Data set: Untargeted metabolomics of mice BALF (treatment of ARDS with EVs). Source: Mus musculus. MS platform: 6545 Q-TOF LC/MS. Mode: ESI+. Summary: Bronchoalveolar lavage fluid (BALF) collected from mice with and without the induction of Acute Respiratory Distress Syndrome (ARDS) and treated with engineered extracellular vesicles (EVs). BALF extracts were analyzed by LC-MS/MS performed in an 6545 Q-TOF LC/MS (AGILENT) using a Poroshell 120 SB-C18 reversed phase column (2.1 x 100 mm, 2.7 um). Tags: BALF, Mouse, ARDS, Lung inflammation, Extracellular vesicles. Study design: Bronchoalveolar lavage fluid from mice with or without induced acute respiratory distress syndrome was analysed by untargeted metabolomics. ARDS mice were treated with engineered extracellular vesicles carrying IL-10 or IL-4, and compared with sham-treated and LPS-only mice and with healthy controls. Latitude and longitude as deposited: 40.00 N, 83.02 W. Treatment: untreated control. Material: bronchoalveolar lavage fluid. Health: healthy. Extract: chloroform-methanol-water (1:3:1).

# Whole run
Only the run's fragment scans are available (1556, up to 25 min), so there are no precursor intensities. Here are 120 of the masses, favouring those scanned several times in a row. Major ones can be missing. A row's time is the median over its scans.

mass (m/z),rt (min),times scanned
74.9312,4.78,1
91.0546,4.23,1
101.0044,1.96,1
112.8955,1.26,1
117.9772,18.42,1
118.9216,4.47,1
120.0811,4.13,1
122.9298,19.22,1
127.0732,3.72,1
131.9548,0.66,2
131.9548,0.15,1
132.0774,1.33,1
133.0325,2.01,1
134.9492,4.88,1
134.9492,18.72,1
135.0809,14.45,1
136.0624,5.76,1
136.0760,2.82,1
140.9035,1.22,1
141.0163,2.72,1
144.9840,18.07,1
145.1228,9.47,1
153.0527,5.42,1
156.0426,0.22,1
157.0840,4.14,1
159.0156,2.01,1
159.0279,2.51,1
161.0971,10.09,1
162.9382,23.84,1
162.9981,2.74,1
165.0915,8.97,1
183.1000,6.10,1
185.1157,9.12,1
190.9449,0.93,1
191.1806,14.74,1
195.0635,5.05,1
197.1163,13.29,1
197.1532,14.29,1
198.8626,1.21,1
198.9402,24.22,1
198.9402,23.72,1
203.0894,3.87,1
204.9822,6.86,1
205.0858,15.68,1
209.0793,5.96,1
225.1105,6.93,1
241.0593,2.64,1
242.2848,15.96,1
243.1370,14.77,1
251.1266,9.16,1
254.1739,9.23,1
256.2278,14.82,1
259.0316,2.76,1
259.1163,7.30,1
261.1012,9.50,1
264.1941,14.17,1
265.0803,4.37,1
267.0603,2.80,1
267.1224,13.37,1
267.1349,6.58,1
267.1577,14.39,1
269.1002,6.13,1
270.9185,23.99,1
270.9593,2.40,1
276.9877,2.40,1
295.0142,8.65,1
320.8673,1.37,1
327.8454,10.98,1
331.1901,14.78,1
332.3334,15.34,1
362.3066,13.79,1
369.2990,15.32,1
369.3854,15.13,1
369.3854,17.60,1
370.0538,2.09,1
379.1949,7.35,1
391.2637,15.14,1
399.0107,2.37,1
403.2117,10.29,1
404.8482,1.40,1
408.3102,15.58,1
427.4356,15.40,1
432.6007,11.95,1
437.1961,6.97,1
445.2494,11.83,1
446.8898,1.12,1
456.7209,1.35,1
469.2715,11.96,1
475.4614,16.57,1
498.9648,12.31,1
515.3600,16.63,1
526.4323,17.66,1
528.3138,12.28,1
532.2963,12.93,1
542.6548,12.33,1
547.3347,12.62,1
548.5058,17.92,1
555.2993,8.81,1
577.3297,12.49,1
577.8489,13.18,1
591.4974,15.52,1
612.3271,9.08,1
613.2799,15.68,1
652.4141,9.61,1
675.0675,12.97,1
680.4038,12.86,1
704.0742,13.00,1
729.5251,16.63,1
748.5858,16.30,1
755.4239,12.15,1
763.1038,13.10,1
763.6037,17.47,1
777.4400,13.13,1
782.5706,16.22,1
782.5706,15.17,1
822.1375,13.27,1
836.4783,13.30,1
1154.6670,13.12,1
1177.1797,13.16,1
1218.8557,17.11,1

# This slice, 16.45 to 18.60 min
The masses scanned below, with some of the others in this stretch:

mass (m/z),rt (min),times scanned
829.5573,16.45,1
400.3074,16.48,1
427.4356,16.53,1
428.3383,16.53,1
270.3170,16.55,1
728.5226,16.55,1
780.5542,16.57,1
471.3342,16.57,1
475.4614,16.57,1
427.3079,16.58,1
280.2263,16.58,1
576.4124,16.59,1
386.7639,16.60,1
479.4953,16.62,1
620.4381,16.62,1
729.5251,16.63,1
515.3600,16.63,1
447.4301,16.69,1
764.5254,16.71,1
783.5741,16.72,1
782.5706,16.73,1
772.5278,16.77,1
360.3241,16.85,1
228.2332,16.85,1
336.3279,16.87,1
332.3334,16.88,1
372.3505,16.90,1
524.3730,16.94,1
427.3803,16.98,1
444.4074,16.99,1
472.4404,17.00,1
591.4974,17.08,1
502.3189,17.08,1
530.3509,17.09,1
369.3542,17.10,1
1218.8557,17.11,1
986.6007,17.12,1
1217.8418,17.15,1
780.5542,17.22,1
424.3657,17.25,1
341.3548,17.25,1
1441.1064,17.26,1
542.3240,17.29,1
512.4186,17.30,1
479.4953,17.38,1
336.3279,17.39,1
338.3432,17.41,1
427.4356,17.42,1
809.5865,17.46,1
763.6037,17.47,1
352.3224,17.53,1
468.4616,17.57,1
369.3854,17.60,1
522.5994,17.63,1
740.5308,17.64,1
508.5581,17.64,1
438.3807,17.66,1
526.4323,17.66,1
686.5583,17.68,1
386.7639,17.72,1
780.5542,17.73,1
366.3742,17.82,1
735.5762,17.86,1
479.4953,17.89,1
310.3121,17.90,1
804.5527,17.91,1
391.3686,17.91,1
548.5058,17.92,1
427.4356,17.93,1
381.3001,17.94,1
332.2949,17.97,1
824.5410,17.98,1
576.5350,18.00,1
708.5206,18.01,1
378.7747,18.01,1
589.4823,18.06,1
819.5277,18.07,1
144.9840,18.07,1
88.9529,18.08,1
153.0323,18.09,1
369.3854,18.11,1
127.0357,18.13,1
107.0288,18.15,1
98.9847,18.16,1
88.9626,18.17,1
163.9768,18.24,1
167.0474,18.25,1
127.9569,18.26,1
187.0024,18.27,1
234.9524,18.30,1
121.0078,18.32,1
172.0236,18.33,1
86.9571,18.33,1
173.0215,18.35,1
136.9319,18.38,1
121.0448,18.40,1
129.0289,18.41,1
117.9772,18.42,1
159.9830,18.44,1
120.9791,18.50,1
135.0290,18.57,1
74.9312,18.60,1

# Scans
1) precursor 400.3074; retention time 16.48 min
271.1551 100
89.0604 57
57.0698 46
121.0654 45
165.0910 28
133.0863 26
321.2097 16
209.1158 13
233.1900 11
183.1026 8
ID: Ion formula C22H42NO5+; adduct and structure open. Class: Benzene and substituted derivatives.
Peak formulas, by exact mass:
m/z 271.1551 C14H23O5+ (loss of C8H19N)
m/z 183.1026 C10H15O3+
m/z 165.0910 C10H13O2+
m/z 121.0654 C8H9O+
m/z 57.0698 C4H9+

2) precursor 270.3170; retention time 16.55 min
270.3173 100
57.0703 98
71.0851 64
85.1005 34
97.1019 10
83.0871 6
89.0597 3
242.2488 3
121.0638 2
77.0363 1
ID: Ion formula C18H40N+; adduct and structure open. Class: Organonitrogen compounds.
Peak formulas, by exact mass:
m/z 270.3173 precursor
m/z 97.1019 C7H13+
m/z 85.1005 C6H13+ (loss of C12H27N)
m/z 71.0851 C5H11+ (loss of C13H29N)
m/z 57.0703 C4H9+

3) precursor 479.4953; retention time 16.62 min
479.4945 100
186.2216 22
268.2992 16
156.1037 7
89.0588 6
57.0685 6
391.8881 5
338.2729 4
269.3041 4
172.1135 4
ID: Tentative composition C31H63N2O+.

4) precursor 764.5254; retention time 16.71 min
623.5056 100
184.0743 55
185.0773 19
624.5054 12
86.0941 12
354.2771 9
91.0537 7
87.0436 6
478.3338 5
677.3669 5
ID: Ion formula C43H75NO8P+; adduct and structure open. Class: Glycerophospholipids.
Peak formulas, by exact mass:
m/z 623.5056 C41H67O4+ (loss of C2H8NO4P)
m/z 354.2771 C17H41NO4P+
m/z 184.0743 C5H15NO4P+
m/z 91.0537 C7H7+
m/z 87.0436 C4H7O2+

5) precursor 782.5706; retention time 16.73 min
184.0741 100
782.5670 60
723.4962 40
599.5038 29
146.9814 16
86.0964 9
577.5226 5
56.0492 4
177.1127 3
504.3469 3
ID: Tentative: PC 34:1 (C42H82NO8P, [M+Na]+). Sum composition; the individual chains are not resolved. Compound class: phosphatidylcholine.
Peak formulas, by exact mass:
m/z 782.5670 precursor
m/z 146.9814 C2H5NaO4P+
m/z 86.0964 C5H12N+

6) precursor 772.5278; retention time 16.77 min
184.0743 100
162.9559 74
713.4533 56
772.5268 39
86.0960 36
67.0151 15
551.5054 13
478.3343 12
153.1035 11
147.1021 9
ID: Mass differences fit C3H9N to 713.4533.

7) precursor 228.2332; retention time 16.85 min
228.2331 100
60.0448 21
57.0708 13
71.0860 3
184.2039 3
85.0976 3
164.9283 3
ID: C14H30NO+; most likely C14H29NO as [M+H]+. No structure assigned.
Candidates for C14H29NO [M+H]+, with the chance of each:
N-dodecylacetamide, CCCCCCCCCCCCNC(C)=O 0.48
none of these 0.52
Peak formulas, by exact mass:
m/z 228.2331 precursor
m/z 71.0860 C5H11+ (loss of C9H19NO)
m/z 60.0448 C2H6NO+ (loss of C12H24)
m/z 57.0708 C4H9+ (loss of C10H21NO)

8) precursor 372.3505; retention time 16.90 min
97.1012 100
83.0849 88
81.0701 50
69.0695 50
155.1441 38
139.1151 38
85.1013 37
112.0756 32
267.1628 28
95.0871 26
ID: Unassigned.

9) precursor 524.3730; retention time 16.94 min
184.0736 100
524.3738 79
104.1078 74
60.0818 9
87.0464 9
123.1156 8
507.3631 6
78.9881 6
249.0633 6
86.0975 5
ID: LPC 18:0, C26H54NO7P, [M+H]+; lysophosphatidylcholine by its class-specific fragments.
Peak formulas, by exact mass:
m/z 524.3738 precursor
m/z 184.0736 C5H15NO4P+
m/z 104.1078 C5H14NO+
m/z 86.0975 C5H12N+
m/z 60.0818 C3H10N+

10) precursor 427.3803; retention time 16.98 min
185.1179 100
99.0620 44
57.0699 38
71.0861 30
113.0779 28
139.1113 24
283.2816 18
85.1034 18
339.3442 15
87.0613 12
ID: C26H51O4+; most likely C26H50O4 as [M+H]+. No structure assigned. Class: Fatty Acyls.
Peak formulas, by exact mass:
m/z 185.1179 C10H17O3+
m/z 139.1113 C9H15O+
m/z 71.0861 C5H11+
m/z 57.0699 C4H9+

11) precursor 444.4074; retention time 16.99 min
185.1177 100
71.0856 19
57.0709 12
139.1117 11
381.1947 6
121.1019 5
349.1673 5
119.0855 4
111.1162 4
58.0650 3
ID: Comes out with scan 10, and together they fit one molecule, C26H50O4, as [M+H]+ there and [M+NH4]+ here. That would make the ion C26H54NO4+.
Candidates for C26H50O4 [M+NH4]+, with the chance of each:
bis (2ethylhexyl) sebacate, CCCCC(CC)COC(=O)CCCCCCCCC(=O)OCC(CC)CCCC 0.10
bis(2,2,4-trimethylpentyl) decanedioate, CC(C)CC(C)(C)COC(=O)CCCCCCCCC(=O)OCC(C)(C)CC(C)C 0.03
none of these 0.87
Peak formulas, by exact mass:
m/z 185.1177 C10H17O3+
m/z 139.1117 C9H15O+
m/z 121.1019 C9H13+
m/z 119.0855 C9H11+
m/z 111.1162 C8H15+
m/z 71.0856 C5H11+
m/z 57.0709 C4H9+

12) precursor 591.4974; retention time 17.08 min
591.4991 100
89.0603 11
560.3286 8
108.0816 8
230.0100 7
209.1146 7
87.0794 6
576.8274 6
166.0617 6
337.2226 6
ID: Unassigned.

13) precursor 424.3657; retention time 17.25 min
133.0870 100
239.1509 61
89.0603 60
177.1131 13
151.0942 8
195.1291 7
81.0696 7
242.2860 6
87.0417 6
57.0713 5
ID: [M+NH4]+ of C22H46O6; a weak lead is Laureth-5, CCCCCCCCCCCCOCCOCCOCCOCCOCCO or something close to it. Class: Organooxygen compounds. A better scan would help confirm this.
Peak formulas, by exact mass:
m/z 81.0696 C6H9+

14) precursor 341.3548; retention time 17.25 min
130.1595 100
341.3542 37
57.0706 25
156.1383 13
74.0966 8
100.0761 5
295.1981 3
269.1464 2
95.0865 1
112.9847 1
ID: C21H45N2O+; most likely C21H44N2O as [M+H]+. No structure assigned. Class: Organic carbonic acids and derivatives.
Candidates for C21H44N2O [M+H]+, with the chance of each:
1,1-dibutyl-3-dodecylurea, CCCCCCCCCCCCNC(=O)N(CCCC)CCCC 0.48
none of these 0.52
Peak formulas, by exact mass:
m/z 341.3542 precursor
m/z 156.1383 C9H18NO+ (loss of C12H27N)
m/z 130.1595 C8H20N+
m/z 100.0761 C5H10NO+
m/z 74.0966 C4H12N+
m/z 57.0706 C4H9+

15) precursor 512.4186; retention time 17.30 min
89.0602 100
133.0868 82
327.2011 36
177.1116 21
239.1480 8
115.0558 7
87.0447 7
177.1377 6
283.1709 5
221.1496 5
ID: C26H58NO8+; most likely C26H54O8 as [M+NH4]+. No structure assigned. Class: Organooxygen compounds.
Peak formulas, by exact mass:
m/z 327.2011 C14H31O8+ (loss of C12H27N)
m/z 177.1116 C8H17O4+
m/z 133.0868 C6H13O3+
m/z 89.0602 C4H9O2+
m/z 87.0447 C4H7O2+

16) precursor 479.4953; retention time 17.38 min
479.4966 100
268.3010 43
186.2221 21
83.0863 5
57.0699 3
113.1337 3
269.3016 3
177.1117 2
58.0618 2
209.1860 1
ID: C31H63N2O+; most likely C31H62N2O as [M+H]+. No structure assigned.
Candidates for C31H62N2O [M+H]+, with the chance of each:
CCCCCCCCC=CCCCCCCCCNC(=O)NCCCCCCCCCCCC (in silico) 0.18
none of these 0.82
Peak formulas, by exact mass:
m/z 479.4966 precursor
m/z 268.3010 C18H38N+
m/z 186.2221 C12H28N+
m/z 113.1337 C8H17+
m/z 83.0863 C6H11+
m/z 57.0699 C4H9+

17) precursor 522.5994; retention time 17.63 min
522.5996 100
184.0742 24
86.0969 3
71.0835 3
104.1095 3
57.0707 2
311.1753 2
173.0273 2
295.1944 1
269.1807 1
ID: No annotation.

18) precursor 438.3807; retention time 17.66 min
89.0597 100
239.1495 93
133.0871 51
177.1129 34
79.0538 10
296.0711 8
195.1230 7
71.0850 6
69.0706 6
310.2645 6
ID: C23H52NO6+; most likely C23H48O6 as [M+NH4]+. No structure assigned. Class: Organooxygen compounds.
Candidates for C23H48O6 [M+NH4]+, with the chance of each:
2-[2-[2-[2-(2-tridecoxyethoxy)ethoxy]ethoxy]ethoxy]ethanol, CCCCCCCCCCCCCOCCOCCOCCOCCOCCO 0.14
CCCCCCCCCCCC(C)OCCOCCOCCOCCOCCO (in silico) 0.09
CCCCCCCC(CCCCC)OCCOCCOCCOCCOCCO 0.03
none of these 0.74
Peak formulas, by exact mass:
m/z 239.1495 C10H23O6+ (loss of C13H29N)
m/z 195.1230 C8H19O5+
m/z 79.0538 C6H7+
m/z 71.0850 C5H11+
m/z 69.0706 C5H9+

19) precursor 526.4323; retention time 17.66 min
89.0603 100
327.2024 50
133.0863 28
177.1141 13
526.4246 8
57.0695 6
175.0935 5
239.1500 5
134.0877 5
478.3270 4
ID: C27H60NO8+; most likely C27H56O8 as [M+NH4]+. No structure assigned. Class: Organooxygen compounds.
Candidates for C27H56O8 [M+NH4]+, with the chance of each:
CCCCCCCCCCCCCOCCOCCOCCOCCOCCOCCOCCO 0.19
CCCCCCCCCCCC(C)OCCOCCOCCOCCOCCOCCOCCO (in silico) 0.10
none of these 0.71
Peak formulas, by exact mass:
m/z 327.2024 C14H31O8+ (loss of C13H29N)
m/z 239.1500 C10H23O6+
m/z 57.0695 C4H9+

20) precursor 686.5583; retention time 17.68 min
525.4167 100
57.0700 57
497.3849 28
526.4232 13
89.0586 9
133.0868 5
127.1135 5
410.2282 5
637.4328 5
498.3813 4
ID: C39H76NO8+; most likely C39H72O8 as [M+NH4]+. No structure assigned.
Candidates for C39H72O8 [M+NH4]+, with the chance of each:
CCCCCCCCCC(=O)OCC(COC(=O)C(CC)CCCC)(COC(=O)C(CC)CCCC)COC(=O)C(CC)CCCC (in silico) 0.13
none of these 0.87
Peak formulas, by exact mass:
m/z 525.4167 C31H57O6+ (loss of C8H19NO2)
m/z 497.3849 C29H53O6+ (loss of C10H23NO2)
m/z 57.0700 C4H9+

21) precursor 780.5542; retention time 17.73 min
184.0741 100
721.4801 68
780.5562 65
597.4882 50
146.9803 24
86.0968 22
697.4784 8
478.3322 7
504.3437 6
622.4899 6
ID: Ion formula C42H80NNaO8P+; adduct and structure open. Class: Glycerophospholipids.
Peak formulas, by exact mass:
m/z 780.5562 precursor
m/z 721.4801 C39H71NaO8P+ (loss of C3H9N)
m/z 697.4784 C37H71NaO8P+ (loss of C5H9N)
m/z 504.3437 C24H52NNaO6P+
m/z 478.3322 C24H49NO6P+
m/z 86.0968 C5H12N+

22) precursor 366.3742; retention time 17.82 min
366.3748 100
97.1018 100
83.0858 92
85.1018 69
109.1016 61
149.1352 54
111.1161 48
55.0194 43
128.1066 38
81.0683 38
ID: Ion formula C24H48NO+; adduct and structure open.
Peak formulas, by exact mass:
m/z 366.3748 precursor
m/z 128.1066 C7H14NO+
m/z 111.1161 C8H15+
m/z 109.1016 C8H13+
m/z 97.1018 C7H13+
m/z 85.1018 C6H13+
m/z 83.0858 C6H11+

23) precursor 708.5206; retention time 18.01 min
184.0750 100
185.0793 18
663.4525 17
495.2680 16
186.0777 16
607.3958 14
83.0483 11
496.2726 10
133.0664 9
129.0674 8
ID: No confident match or formula.

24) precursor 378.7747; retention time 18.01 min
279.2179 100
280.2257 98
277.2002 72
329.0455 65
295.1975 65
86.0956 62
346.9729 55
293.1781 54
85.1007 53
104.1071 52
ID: No confident match or formula.

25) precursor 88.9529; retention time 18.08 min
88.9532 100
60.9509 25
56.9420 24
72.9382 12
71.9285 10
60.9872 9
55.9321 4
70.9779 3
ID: Reads as inorganic or metal-containing ion.

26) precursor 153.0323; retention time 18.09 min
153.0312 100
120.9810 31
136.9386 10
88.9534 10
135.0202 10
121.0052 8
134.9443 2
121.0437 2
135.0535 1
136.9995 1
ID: Mass differences fit H2O to 135.0202, CH4O to 121.0052.

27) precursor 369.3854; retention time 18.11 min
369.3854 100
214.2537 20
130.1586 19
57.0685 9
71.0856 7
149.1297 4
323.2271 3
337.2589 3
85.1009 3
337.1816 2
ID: Tentative composition C23H49N2O+. A better scan would help confirm this.
Peak formulas, by exact mass:
m/z 369.3854 precursor
m/z 214.2537 C14H32N+ (loss of C9H17NO)
m/z 130.1586 C8H20N+
m/z 85.1009 C6H13+
m/z 71.0856 C5H11+

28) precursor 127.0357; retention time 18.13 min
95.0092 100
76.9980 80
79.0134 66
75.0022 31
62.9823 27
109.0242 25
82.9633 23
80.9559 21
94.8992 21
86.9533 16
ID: Likely magnesium adduct ion: MgC3H7N2O2+.

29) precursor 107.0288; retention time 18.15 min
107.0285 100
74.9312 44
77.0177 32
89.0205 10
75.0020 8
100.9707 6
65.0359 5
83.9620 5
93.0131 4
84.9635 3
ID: Mass differences fit CH2O to 77.0177, CH4O to 75.0020.

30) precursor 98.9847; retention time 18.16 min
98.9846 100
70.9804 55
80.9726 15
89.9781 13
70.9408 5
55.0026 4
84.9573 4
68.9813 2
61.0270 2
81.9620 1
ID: Reads as inorganic or metal-containing ion. A better scan would help confirm this.

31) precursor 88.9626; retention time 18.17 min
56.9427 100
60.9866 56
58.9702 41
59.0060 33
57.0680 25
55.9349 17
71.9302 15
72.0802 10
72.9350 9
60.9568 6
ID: Reads as inorganic or metal-containing ion. A better scan would help confirm this.

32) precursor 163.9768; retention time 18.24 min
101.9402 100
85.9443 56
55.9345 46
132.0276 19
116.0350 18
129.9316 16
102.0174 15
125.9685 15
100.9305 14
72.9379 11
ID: Reads as inorganic or metal-containing ion.

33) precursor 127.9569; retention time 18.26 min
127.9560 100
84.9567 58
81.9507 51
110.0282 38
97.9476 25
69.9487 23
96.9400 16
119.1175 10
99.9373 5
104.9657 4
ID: Reads as inorganic or metal-containing ion.

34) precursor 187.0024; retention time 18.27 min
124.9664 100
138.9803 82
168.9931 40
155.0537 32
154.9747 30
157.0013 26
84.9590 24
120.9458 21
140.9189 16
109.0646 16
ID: Tentative composition C5H4ClN4O2+.

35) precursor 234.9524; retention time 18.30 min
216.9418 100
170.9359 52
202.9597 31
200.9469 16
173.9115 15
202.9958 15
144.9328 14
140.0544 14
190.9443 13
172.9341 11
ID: Reads as inorganic or metal-containing ion.

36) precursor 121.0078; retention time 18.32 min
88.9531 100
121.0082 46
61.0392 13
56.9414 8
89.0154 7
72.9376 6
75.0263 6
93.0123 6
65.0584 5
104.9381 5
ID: Reads as inorganic or metal-containing ion. A better scan would help confirm this.

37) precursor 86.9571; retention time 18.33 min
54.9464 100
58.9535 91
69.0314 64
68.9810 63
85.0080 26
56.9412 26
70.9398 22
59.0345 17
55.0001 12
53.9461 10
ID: Reads as inorganic or metal-containing ion.

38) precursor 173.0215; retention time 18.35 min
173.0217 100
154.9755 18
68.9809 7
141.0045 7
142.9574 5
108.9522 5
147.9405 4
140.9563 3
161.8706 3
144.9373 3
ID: Reads as inorganic or metal-containing ion.

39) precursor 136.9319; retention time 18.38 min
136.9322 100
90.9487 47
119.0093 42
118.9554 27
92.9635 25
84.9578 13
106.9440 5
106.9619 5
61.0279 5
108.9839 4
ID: Reads as inorganic or metal-containing ion.

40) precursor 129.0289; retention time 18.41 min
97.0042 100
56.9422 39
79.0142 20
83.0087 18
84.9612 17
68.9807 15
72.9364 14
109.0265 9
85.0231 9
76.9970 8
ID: Reads as inorganic or metal-containing ion. A better scan would help confirm this.

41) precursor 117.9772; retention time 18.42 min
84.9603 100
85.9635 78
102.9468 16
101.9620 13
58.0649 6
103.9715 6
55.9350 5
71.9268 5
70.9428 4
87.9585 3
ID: Reads as inorganic or metal-containing ion.

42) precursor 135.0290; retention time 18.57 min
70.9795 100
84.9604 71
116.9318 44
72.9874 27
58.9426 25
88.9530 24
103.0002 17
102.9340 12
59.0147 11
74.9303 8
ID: Reads as inorganic or metal-containing ion.

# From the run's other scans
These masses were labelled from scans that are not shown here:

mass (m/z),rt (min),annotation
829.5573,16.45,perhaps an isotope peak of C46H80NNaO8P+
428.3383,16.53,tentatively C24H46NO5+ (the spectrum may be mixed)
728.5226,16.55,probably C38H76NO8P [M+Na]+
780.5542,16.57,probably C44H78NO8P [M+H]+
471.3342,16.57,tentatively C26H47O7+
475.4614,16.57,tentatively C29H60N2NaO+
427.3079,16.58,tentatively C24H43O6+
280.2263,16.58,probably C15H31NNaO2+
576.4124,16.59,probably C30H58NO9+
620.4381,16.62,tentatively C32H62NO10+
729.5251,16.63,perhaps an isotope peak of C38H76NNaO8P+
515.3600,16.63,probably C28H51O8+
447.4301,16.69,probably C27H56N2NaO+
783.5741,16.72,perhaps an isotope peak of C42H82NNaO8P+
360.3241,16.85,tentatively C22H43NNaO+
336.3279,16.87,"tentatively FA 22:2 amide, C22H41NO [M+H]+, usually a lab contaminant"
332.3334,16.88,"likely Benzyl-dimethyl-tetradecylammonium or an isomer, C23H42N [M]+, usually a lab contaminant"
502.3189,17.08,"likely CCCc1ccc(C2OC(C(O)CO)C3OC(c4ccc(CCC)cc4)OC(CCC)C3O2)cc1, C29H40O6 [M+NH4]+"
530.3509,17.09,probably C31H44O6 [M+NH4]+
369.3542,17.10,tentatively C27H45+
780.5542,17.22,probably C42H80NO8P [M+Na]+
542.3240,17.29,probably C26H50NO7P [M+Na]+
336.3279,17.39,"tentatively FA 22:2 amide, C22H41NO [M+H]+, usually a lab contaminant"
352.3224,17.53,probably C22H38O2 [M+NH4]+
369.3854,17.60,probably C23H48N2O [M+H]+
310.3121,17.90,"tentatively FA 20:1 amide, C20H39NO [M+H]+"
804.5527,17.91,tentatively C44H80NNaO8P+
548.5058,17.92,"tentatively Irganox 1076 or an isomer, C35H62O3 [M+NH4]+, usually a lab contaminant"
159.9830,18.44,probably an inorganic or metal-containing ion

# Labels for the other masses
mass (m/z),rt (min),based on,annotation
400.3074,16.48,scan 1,C22H42NO5+
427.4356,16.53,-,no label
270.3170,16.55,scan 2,C18H40N+
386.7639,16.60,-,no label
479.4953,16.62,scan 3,tentatively C31H63N2O+
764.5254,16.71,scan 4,C43H75NO8P+
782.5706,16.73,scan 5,"tentatively PC 34:1 or an isomer, C42H82NO8P [M+Na]+"
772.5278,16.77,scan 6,no label
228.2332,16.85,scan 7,probably C14H29NO [M+H]+
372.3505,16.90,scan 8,no label
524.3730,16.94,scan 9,"LPC 18:0, C26H54NO7P [M+H]+"
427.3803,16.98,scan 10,probably C26H50O4 [M+H]+
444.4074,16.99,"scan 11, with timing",probably [M+NH4]+ of the molecule that gives 427.3803 (C26H50O4)
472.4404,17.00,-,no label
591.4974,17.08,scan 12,no label
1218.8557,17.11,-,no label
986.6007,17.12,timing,probably [2M+NH4]+ of the molecule that gives 502.3189 (C29H40O6)
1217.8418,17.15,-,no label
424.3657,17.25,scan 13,"tentatively Laureth-5 or an isomer, C22H46O6 [M+NH4]+, usually a lab contaminant"
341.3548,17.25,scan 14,probably C21H44N2O [M+H]+
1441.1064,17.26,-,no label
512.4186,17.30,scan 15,probably C26H54O8 [M+NH4]+
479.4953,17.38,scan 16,probably C31H62N2O [M+H]+
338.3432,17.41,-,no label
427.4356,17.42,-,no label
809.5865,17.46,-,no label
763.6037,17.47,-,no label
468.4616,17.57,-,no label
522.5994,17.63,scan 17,no label
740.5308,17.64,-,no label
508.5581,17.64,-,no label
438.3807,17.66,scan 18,probably C23H48O6 [M+NH4]+
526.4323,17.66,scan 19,probably C27H56O8 [M+NH4]+
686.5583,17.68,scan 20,probably C39H72O8 [M+NH4]+
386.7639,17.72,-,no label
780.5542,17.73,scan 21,C42H80NNaO8P+
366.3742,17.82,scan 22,C24H48NO+
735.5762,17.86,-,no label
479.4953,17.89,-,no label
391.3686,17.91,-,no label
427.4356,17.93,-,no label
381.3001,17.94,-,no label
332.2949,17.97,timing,probably [M+Na]+ of the molecule that gives 310.3121 (tentatively FA 20:1 amide)
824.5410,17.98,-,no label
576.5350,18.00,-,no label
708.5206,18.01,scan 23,no label
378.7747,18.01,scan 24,no label
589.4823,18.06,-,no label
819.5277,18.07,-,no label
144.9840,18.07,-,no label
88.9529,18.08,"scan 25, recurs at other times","probably an inorganic or metal-containing ion (perhaps background, or a peak's tail)"
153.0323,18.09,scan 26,no label
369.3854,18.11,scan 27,tentatively C23H49N2O+
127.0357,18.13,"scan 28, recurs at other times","probably a magnesium adduct ion (perhaps background, or a peak's tail)"
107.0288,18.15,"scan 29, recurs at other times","no label (perhaps background, or a peak's tail)"
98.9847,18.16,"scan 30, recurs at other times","probably an inorganic or metal-containing ion (perhaps background, or a peak's tail)"
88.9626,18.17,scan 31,probably an inorganic or metal-containing ion
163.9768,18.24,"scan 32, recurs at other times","probably an inorganic or metal-containing ion (perhaps background, or a peak's tail)"
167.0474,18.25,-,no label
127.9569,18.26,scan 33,probably an inorganic or metal-containing ion
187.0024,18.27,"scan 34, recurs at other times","tentatively C5H4ClN4O2+ (perhaps background, or a peak's tail)"
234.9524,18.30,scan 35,probably an inorganic or metal-containing ion
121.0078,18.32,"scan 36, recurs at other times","probably an inorganic or metal-containing ion (perhaps background, or a peak's tail)"
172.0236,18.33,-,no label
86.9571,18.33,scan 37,probably an inorganic or metal-containing ion
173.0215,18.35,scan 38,probably an inorganic or metal-containing ion
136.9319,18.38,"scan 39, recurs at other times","probably an inorganic or metal-containing ion (perhaps background, or a peak's tail)"
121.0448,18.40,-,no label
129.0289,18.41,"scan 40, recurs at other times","probably an inorganic or metal-containing ion (perhaps background, or a peak's tail)"
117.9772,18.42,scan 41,probably an inorganic or metal-containing ion
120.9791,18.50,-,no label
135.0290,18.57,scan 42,probably an inorganic or metal-containing ion
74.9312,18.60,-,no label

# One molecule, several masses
- At 16.98 min, 2 masses probably come from one molecule, C26H50O4: 427.3803 [M+H]+ and 444.4074 [M+NH4]+.
- At 17.08 min, 2 masses probably come from one molecule, likely CCCc1ccc(C2OC(C(O)CO)C3OC(c4ccc(CCC)cc4)OC(CCC)C3O2)cc1 (C29H40O6): 502.3189 [M+NH4]+ and 986.6007 [2M+NH4]+.
- At 17.90 min, 2 masses probably come from one molecule, tentatively FA 20:1 amide (C20H39NO): 310.3121 [M+H]+ and 332.2949 [M+Na]+.